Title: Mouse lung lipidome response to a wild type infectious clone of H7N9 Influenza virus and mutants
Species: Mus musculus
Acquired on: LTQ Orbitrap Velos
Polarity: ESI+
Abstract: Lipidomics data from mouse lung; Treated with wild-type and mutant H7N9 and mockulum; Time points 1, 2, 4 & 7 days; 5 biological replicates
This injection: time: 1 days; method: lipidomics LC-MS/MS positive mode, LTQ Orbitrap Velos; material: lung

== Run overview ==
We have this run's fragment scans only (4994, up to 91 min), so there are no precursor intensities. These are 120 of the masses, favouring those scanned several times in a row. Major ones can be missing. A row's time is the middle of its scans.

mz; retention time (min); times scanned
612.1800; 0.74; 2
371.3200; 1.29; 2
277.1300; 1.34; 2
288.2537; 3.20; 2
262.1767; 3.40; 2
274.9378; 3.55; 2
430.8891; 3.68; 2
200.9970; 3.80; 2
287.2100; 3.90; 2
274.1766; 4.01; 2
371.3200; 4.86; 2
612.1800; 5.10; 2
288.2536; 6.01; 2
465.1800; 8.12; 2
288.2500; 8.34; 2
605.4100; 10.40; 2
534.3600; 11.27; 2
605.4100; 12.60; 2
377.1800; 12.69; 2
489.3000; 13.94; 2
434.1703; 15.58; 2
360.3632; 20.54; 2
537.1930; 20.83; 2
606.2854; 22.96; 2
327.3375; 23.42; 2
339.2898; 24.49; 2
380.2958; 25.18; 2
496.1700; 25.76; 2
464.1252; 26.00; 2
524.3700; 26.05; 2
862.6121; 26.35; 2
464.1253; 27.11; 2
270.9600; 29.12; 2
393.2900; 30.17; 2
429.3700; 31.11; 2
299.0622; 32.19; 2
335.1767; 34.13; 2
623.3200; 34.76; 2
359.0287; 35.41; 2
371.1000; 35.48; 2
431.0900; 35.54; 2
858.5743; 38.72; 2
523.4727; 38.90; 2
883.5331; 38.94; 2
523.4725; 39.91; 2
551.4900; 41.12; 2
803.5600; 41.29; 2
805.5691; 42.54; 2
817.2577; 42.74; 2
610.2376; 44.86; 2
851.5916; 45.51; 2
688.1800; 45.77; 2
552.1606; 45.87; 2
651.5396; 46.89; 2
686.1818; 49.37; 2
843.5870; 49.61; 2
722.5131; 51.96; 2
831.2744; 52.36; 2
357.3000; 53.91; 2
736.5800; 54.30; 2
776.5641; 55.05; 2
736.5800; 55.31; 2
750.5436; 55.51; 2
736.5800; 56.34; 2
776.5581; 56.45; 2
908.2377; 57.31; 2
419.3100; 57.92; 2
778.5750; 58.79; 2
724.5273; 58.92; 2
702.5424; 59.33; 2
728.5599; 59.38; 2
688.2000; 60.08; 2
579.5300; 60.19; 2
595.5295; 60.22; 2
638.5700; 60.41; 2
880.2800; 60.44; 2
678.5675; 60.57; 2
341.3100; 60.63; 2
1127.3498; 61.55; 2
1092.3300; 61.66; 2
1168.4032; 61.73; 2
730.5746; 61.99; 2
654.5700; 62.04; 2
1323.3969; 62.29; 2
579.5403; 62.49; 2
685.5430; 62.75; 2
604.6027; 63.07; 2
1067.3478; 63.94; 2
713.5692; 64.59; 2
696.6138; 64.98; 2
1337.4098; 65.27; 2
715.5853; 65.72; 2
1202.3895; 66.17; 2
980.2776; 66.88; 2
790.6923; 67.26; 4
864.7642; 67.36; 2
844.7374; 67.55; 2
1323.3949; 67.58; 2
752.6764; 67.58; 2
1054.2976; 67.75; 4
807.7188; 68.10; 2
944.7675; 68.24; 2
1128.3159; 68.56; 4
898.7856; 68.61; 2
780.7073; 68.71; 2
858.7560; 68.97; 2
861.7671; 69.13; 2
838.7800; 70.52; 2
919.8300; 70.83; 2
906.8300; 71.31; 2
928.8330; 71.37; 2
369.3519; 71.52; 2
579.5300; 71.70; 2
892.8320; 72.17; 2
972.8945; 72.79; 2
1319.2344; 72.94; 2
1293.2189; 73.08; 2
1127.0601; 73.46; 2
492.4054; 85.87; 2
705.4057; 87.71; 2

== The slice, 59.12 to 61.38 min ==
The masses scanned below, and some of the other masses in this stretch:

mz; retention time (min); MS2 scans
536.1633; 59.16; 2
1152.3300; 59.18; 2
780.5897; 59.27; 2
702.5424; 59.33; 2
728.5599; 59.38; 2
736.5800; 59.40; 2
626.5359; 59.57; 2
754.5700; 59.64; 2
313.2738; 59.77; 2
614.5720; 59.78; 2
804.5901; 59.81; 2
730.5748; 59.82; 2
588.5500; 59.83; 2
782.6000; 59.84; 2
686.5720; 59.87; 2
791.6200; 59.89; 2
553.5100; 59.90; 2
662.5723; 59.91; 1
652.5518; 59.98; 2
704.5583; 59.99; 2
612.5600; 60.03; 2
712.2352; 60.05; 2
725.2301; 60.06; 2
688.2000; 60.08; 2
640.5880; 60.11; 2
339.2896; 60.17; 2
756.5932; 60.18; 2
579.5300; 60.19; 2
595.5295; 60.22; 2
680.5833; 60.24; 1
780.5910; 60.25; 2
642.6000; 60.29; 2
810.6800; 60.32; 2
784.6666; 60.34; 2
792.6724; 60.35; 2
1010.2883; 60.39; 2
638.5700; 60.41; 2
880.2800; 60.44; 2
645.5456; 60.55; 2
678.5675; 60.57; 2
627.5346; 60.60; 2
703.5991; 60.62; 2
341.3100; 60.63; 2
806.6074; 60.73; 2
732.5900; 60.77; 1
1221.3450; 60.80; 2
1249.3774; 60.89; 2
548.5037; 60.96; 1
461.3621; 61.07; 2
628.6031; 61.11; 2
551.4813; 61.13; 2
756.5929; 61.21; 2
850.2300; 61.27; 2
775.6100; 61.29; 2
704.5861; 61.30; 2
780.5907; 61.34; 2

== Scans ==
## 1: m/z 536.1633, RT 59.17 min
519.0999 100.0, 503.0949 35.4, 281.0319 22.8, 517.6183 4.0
Likely siloxane background ion. This scan alone may not settle the call.

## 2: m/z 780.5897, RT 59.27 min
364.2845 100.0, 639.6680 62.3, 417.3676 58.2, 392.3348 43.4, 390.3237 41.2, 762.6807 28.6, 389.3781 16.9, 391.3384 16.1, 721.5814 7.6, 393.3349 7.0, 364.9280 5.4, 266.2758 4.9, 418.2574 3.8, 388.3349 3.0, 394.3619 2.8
Probably PE O-40:5, C45H82NO7P, as [M+H]+.

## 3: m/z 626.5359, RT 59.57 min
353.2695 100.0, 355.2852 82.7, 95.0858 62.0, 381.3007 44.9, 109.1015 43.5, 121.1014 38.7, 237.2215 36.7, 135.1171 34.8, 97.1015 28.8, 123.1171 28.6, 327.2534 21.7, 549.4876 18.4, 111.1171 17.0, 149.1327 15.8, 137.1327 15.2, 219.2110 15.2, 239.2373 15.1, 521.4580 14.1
Ion formula probably C37H72NO6+.
Peak formulas, by exact mass: 549.4876 C35H65O4+ | 521.4580 C33H61O4+ | 381.3007 C23H41O4+ | 355.2852 C21H39O4+ | 353.2695 C21H37O4+ | 327.2534 C19H35O4+ | 239.2373 C16H31O+ | 237.2215 C16H29O+ | 219.2110 C16H27+ | 149.1327 C11H17+ | 137.1327 C10H17+ | 135.1171 C10H15+ | 123.1171 C9H15+ | 121.1014 C9H13+ | 111.1171 C8H15+ | 109.1015 C8H13+ | 97.1015 C7H13+ | 95.0858 C7H11+

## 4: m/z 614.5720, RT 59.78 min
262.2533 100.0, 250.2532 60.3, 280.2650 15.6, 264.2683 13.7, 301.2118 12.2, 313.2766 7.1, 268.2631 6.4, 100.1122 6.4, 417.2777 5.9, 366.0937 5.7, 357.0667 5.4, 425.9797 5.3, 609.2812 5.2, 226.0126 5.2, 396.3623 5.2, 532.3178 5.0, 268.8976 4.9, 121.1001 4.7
Probably Cer 37:0;O4, C37H75NO5, as [M+H]+. This scan alone may not settle the call.
Peak formulas, by exact mass: 280.2650 C18H34NO+ | 268.2631 C17H34NO+ | 264.2683 C18H34N+ | 262.2533 C18H32N+ | 250.2532 C17H32N+ | 100.1122 C6H14N+

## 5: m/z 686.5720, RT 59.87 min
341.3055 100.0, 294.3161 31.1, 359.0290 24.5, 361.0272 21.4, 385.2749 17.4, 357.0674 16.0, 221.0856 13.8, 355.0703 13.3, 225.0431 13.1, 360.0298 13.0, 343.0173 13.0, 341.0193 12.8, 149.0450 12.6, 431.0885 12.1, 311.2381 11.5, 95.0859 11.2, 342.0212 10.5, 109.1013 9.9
The ion is C43H76NO5+. Class: Glycerolipids.
Peak formulas, by exact mass: 385.2749 C25H37O3+ | 341.3055 C21H41O3+ | 311.2381 C22H31O+ | 294.3161 C20H40N+ | 149.0450 C5H9O5+ | 109.1013 C8H13+ | 95.0859 C7H11+

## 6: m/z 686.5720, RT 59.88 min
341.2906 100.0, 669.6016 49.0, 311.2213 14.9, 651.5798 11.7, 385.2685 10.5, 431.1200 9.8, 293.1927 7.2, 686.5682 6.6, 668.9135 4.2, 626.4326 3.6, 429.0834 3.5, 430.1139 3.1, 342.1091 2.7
Ion formula probably C43H76NO5+. This scan alone may not settle the call.

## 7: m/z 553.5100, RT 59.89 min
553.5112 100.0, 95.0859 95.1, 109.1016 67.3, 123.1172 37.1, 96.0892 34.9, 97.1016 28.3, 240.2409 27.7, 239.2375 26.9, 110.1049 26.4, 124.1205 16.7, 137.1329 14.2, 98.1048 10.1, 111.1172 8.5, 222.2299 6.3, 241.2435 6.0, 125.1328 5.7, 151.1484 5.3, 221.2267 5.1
Small ions: 151.1484 C11H19+, 137.1329 C10H17+, 125.1328 C9H17+, 123.1172 C9H15+, 111.1172 C8H15+, 109.1016 C8H13+, 97.1016 C7H13+, 95.0859 C7H11+. No confident formula. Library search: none.

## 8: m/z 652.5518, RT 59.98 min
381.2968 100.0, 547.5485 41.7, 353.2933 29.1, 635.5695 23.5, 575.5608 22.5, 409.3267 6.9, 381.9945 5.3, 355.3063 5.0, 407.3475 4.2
Ion formula probably C39H74NO6+.

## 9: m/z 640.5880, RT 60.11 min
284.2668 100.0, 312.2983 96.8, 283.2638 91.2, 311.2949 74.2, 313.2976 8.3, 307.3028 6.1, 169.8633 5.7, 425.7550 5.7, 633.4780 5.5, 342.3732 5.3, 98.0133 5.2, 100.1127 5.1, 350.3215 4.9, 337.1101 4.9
The ion is C39H78NO5+.

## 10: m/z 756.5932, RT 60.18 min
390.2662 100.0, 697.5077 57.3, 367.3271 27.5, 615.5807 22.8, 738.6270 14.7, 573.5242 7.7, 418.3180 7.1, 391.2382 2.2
The ion is C43H83NO7P+. This scan alone may not settle the call.

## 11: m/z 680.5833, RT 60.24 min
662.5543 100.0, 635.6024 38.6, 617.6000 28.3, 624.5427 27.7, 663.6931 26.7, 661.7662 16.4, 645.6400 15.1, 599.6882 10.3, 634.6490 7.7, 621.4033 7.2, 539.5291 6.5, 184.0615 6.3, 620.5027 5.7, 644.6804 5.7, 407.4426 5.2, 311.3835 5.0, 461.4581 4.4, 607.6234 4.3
Likely inorganic or metal-containing ion.

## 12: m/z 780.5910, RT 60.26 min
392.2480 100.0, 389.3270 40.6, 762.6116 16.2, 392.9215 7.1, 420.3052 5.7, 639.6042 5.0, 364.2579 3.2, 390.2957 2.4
The ion is C45H83NO7P+. Class: Glycerophospholipids. This scan alone may not settle the call.
Peak formulas, by exact mass: 392.2480 C23H37O3P+•

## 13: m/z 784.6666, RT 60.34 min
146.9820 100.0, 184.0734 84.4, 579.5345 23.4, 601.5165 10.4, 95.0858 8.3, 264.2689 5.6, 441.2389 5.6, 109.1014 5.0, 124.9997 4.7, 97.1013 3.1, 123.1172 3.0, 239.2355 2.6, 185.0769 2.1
Small ions: 109.1014 C8H13+, 95.0858 C7H11+. No confident formula. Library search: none.

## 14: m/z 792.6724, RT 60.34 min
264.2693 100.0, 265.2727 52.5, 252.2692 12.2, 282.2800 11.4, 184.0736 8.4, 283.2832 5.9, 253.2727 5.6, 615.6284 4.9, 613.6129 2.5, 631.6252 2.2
Tentatively the lipid HexCer 42:2;O2 (C48H91NO8, [M+H-H2O]+).
Peak formulas, by exact mass: 282.2800 C18H36NO+ | 264.2693 C18H34N+ | 252.2692 C17H34N+

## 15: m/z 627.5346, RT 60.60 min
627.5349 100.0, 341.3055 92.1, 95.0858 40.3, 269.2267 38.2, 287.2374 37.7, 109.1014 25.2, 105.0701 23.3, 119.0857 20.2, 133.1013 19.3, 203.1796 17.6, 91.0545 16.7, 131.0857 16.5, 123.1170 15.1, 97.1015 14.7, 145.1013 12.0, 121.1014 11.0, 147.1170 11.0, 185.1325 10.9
Ion formula probably C41H71O4+.
Peak formulas, by exact mass: 627.5349 precursor | 341.3055 C21H41O3+ | 287.2374 C20H31O+ | 269.2267 C20H29+ | 203.1796 C15H23+ | 185.1325 C14H17+ | 147.1170 C11H15+ | 145.1013 C11H13+ | 133.1013 C10H13+ | 131.0857 C10H11+ | 123.1170 C9H15+ | 121.1014 C9H13+ | 119.0857 C9H11+ | 109.1014 C8H13+ | 105.0701 C8H9+ | 97.1015 C7H13+ | 95.0858 C7H11+ | 91.0545 C7H7+

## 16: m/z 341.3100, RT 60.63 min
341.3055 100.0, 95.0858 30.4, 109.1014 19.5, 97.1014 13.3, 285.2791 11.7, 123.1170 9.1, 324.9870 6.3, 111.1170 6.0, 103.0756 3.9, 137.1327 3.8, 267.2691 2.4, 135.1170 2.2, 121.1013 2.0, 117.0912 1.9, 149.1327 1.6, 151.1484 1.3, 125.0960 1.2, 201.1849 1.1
Small ions: 137.1327 C10H17+, 135.1170 C10H15+, 123.1170 C9H15+, 121.1013 C9H13+, 117.0912 C6H13O2+, 111.1170 C8H15+, 109.1014 C8H13+, 103.0756 C5H11O2+, 97.1014 C7H13+, 95.0858 C7H11+. No confident formula. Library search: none.

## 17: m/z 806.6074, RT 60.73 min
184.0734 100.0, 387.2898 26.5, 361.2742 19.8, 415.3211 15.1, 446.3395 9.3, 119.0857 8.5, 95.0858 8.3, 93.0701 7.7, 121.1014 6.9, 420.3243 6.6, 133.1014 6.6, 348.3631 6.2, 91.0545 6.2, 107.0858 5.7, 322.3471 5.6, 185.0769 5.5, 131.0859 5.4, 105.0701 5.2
Ion formula probably C47H85NO7P+.
Peak formulas, by exact mass: 446.3395 C24H49NO4P+ | 420.3243 C22H47NO4P+ | 415.3211 C27H43O3+ | 387.2898 C25H39O3+ | 361.2742 C23H37O3+ | 348.3631 C24H46N+ | 322.3471 C22H44N+ | 184.0734 C5H15NO4P+ | 133.1014 C10H13+ | 131.0859 C10H11+ | 121.1014 C9H13+ | 119.0857 C9H11+ | 107.0858 C8H11+ | 105.0701 C8H9+ | 95.0858 C7H11+ | 93.0701 C7H9+ | 91.0545 C7H7+

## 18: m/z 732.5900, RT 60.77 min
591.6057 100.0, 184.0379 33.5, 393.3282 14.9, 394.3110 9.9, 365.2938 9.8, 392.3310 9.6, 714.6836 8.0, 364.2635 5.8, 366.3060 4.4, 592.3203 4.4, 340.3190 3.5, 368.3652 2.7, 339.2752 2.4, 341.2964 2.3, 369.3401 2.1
Ion formula probably C41H83NO7P+. This scan alone may not settle the call.

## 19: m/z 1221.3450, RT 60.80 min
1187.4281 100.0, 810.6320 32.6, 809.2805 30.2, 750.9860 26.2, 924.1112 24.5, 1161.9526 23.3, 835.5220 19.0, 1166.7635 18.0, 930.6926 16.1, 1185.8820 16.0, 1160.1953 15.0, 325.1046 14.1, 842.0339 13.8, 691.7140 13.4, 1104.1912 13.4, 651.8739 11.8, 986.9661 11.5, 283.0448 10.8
Ion formula probably C62H61O26+. Some main peaks are unassigned, so the spectrum may be mixed.

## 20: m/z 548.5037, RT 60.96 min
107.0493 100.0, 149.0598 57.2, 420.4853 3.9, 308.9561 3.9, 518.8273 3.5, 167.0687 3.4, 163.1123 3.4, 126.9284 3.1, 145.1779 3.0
Irganox 1076, CCCCCCCCCCCCCCCCCCOC(=O)CCc1cc(C(C)(C)C)c(O)c(C(C)(C)C)c1 or a close isomer (C35H62O3, [M+NH4]+). Class: Fatty Acyls.
Possible structures for C35H62O3 [M+NH4]+ (probability): 0.48 Irganox 1076, CCCCCCCCCCCCCCCCCCOC(=O)CCc1cc(C(C)(C)C)c(O)c(C(C)(C)C)c1 | 0.52 not listed
Peak formulas, by exact mass: 149.0598 C9H9O2+ | 107.0493 C7H7O+

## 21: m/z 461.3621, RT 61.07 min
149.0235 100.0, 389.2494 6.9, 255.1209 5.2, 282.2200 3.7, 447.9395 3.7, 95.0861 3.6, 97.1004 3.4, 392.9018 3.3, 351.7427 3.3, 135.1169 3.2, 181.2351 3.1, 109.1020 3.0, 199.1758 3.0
Likely formula C29H48O4 ([M+H]+, ion C29H49O4+). Class: Benzene and substituted derivatives.
Possible structures for C29H48O4 [M+H]+ (probability): 0.19 1-O-decyl 2-O-undecyl benzene-1,2-dicarboxylate, CCCCCCCCCCCOC(=O)c1ccccc1C(=O)OCCCCCCCCCC | 0.07 2-henicosoxycarbonylbenzoic acid, CCCCCCCCCCCCCCCCCCCCCOC(=O)c1ccccc1C(=O)O | 0.03 1-O-decyl 2-O-(9-methyldecyl) benzene-1,2-dicarboxylate, CCCCCCCCCCOC(=O)c1ccccc1C(=O)OCCCCCCCCC(C)C | 0.71 not listed
Peak formulas, by exact mass: 149.0235 C8H5O3+

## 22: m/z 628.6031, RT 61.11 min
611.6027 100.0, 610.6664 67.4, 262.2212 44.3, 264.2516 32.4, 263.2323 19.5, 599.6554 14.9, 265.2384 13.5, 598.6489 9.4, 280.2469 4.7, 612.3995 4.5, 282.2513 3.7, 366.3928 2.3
The ion is C42H78NO2+. This scan alone may not settle the call. Some main peaks are unassigned, so the spectrum may be mixed.

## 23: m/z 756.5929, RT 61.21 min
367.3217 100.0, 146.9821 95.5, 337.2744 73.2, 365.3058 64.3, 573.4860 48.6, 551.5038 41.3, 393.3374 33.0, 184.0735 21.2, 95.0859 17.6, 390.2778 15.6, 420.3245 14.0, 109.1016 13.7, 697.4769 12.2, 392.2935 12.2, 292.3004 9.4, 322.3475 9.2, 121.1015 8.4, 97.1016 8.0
Ion formula probably C43H83NO7P+.
Peak formulas, by exact mass: 551.5038 C35H67O4+ | 420.3245 C22H47NO4P+ | 393.3374 C25H45O3+ | 392.2935 C20H43NO4P+ | 390.2778 C20H41NO4P+ | 367.3217 C23H43O3+ | 365.3058 C23H41O3+ | 337.2744 C21H37O3+ | 322.3475 C22H44N+ | 292.3004 C20H38N+ | 184.0735 C5H15NO4P+ | 121.1015 C9H13+ | 109.1016 C8H13+ | 97.1016 C7H13+ | 95.0859 C7H11+

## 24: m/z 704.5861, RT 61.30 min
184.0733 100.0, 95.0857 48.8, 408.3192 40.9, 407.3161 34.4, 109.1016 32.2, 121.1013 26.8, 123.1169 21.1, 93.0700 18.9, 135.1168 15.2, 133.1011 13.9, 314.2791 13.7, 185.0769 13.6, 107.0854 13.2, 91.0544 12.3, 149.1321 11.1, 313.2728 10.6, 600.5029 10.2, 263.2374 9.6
Small ions: 149.1321 C11H17+, 135.1168 C10H15+, 133.1011 C10H13+, 123.1169 C9H15+, 121.1013 C9H13+, 109.1016 C8H13+, 107.0854 C8H11+, 95.0857 C7H11+, 93.0700 C7H9+, 91.0544 C7H7+. No confident formula. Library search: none.

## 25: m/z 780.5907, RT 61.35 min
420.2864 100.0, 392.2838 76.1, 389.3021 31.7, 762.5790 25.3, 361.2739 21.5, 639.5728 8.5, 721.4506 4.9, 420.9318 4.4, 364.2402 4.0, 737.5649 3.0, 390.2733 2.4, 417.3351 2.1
Likely formula C45H82NO7P ([M+H]+, ion C45H83NO7P+). Class: Glycerophospholipids.
Peak formulas, by exact mass: 762.5790 C45H81NO6P+ | 639.5728 C43H75O3+ | 420.2864 C21H43NO5P+ | 361.2739 C23H37O3+

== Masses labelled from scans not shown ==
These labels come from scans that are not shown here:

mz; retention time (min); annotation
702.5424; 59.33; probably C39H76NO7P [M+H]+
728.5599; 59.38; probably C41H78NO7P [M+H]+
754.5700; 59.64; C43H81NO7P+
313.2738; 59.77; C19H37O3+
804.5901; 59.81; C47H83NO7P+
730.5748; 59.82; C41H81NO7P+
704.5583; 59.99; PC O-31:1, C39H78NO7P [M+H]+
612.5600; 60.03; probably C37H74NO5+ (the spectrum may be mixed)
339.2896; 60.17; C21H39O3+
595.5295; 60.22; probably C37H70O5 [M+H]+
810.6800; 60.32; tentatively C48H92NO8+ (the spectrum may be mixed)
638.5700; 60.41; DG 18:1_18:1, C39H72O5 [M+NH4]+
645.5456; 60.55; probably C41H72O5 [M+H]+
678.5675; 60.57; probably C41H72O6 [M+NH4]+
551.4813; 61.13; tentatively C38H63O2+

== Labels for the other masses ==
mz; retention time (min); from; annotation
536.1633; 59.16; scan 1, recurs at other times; probably a siloxane background ion (perhaps background, or a peak's tail)
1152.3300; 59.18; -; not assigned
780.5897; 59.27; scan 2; likely PE O-40:5, C45H82NO7P [M+H]+
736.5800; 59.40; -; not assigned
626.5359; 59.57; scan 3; tentatively C37H72NO6+
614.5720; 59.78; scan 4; likely Cer 37:0;O4, C37H75NO5 [M+H]+
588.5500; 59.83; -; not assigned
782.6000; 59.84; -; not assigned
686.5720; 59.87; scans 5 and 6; C43H76NO5+
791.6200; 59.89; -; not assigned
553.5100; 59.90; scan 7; not assigned
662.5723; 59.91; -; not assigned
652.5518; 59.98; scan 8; tentatively C39H74NO6+
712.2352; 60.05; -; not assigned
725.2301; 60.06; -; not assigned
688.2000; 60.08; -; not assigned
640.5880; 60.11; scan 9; probably C39H78NO5+
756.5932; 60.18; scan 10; probably C43H83NO7P+
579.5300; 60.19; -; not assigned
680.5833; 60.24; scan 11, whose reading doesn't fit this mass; not assigned
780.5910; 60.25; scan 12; probably C45H83NO7P+
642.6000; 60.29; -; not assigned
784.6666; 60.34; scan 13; not assigned
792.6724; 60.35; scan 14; tentatively HexCer 42:2;O2, C48H91NO8 [M+H-H2O]+
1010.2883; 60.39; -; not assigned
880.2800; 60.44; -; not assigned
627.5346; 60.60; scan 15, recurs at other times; tentatively C41H71O4+ (perhaps background, or a peak's tail)
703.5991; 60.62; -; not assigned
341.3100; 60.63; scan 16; not assigned
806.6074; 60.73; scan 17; tentatively C47H85NO7P+
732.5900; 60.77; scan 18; tentatively C41H83NO7P+
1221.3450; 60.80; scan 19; tentatively C62H61O26+ (the spectrum may be mixed)
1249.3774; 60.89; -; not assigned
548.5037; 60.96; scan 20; Irganox 1076 or an isomer, C35H62O3 [M+NH4]+, usually a lab contaminant
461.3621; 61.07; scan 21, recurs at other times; probably C29H48O4 [M+H]+ (perhaps background, or a peak's tail)
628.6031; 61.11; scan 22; probably C42H78NO2+ (the spectrum may be mixed)
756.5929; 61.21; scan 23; tentatively C43H83NO7P+
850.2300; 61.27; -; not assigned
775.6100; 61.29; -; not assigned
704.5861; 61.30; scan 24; not assigned
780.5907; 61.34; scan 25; probably C45H82NO7P [M+H]+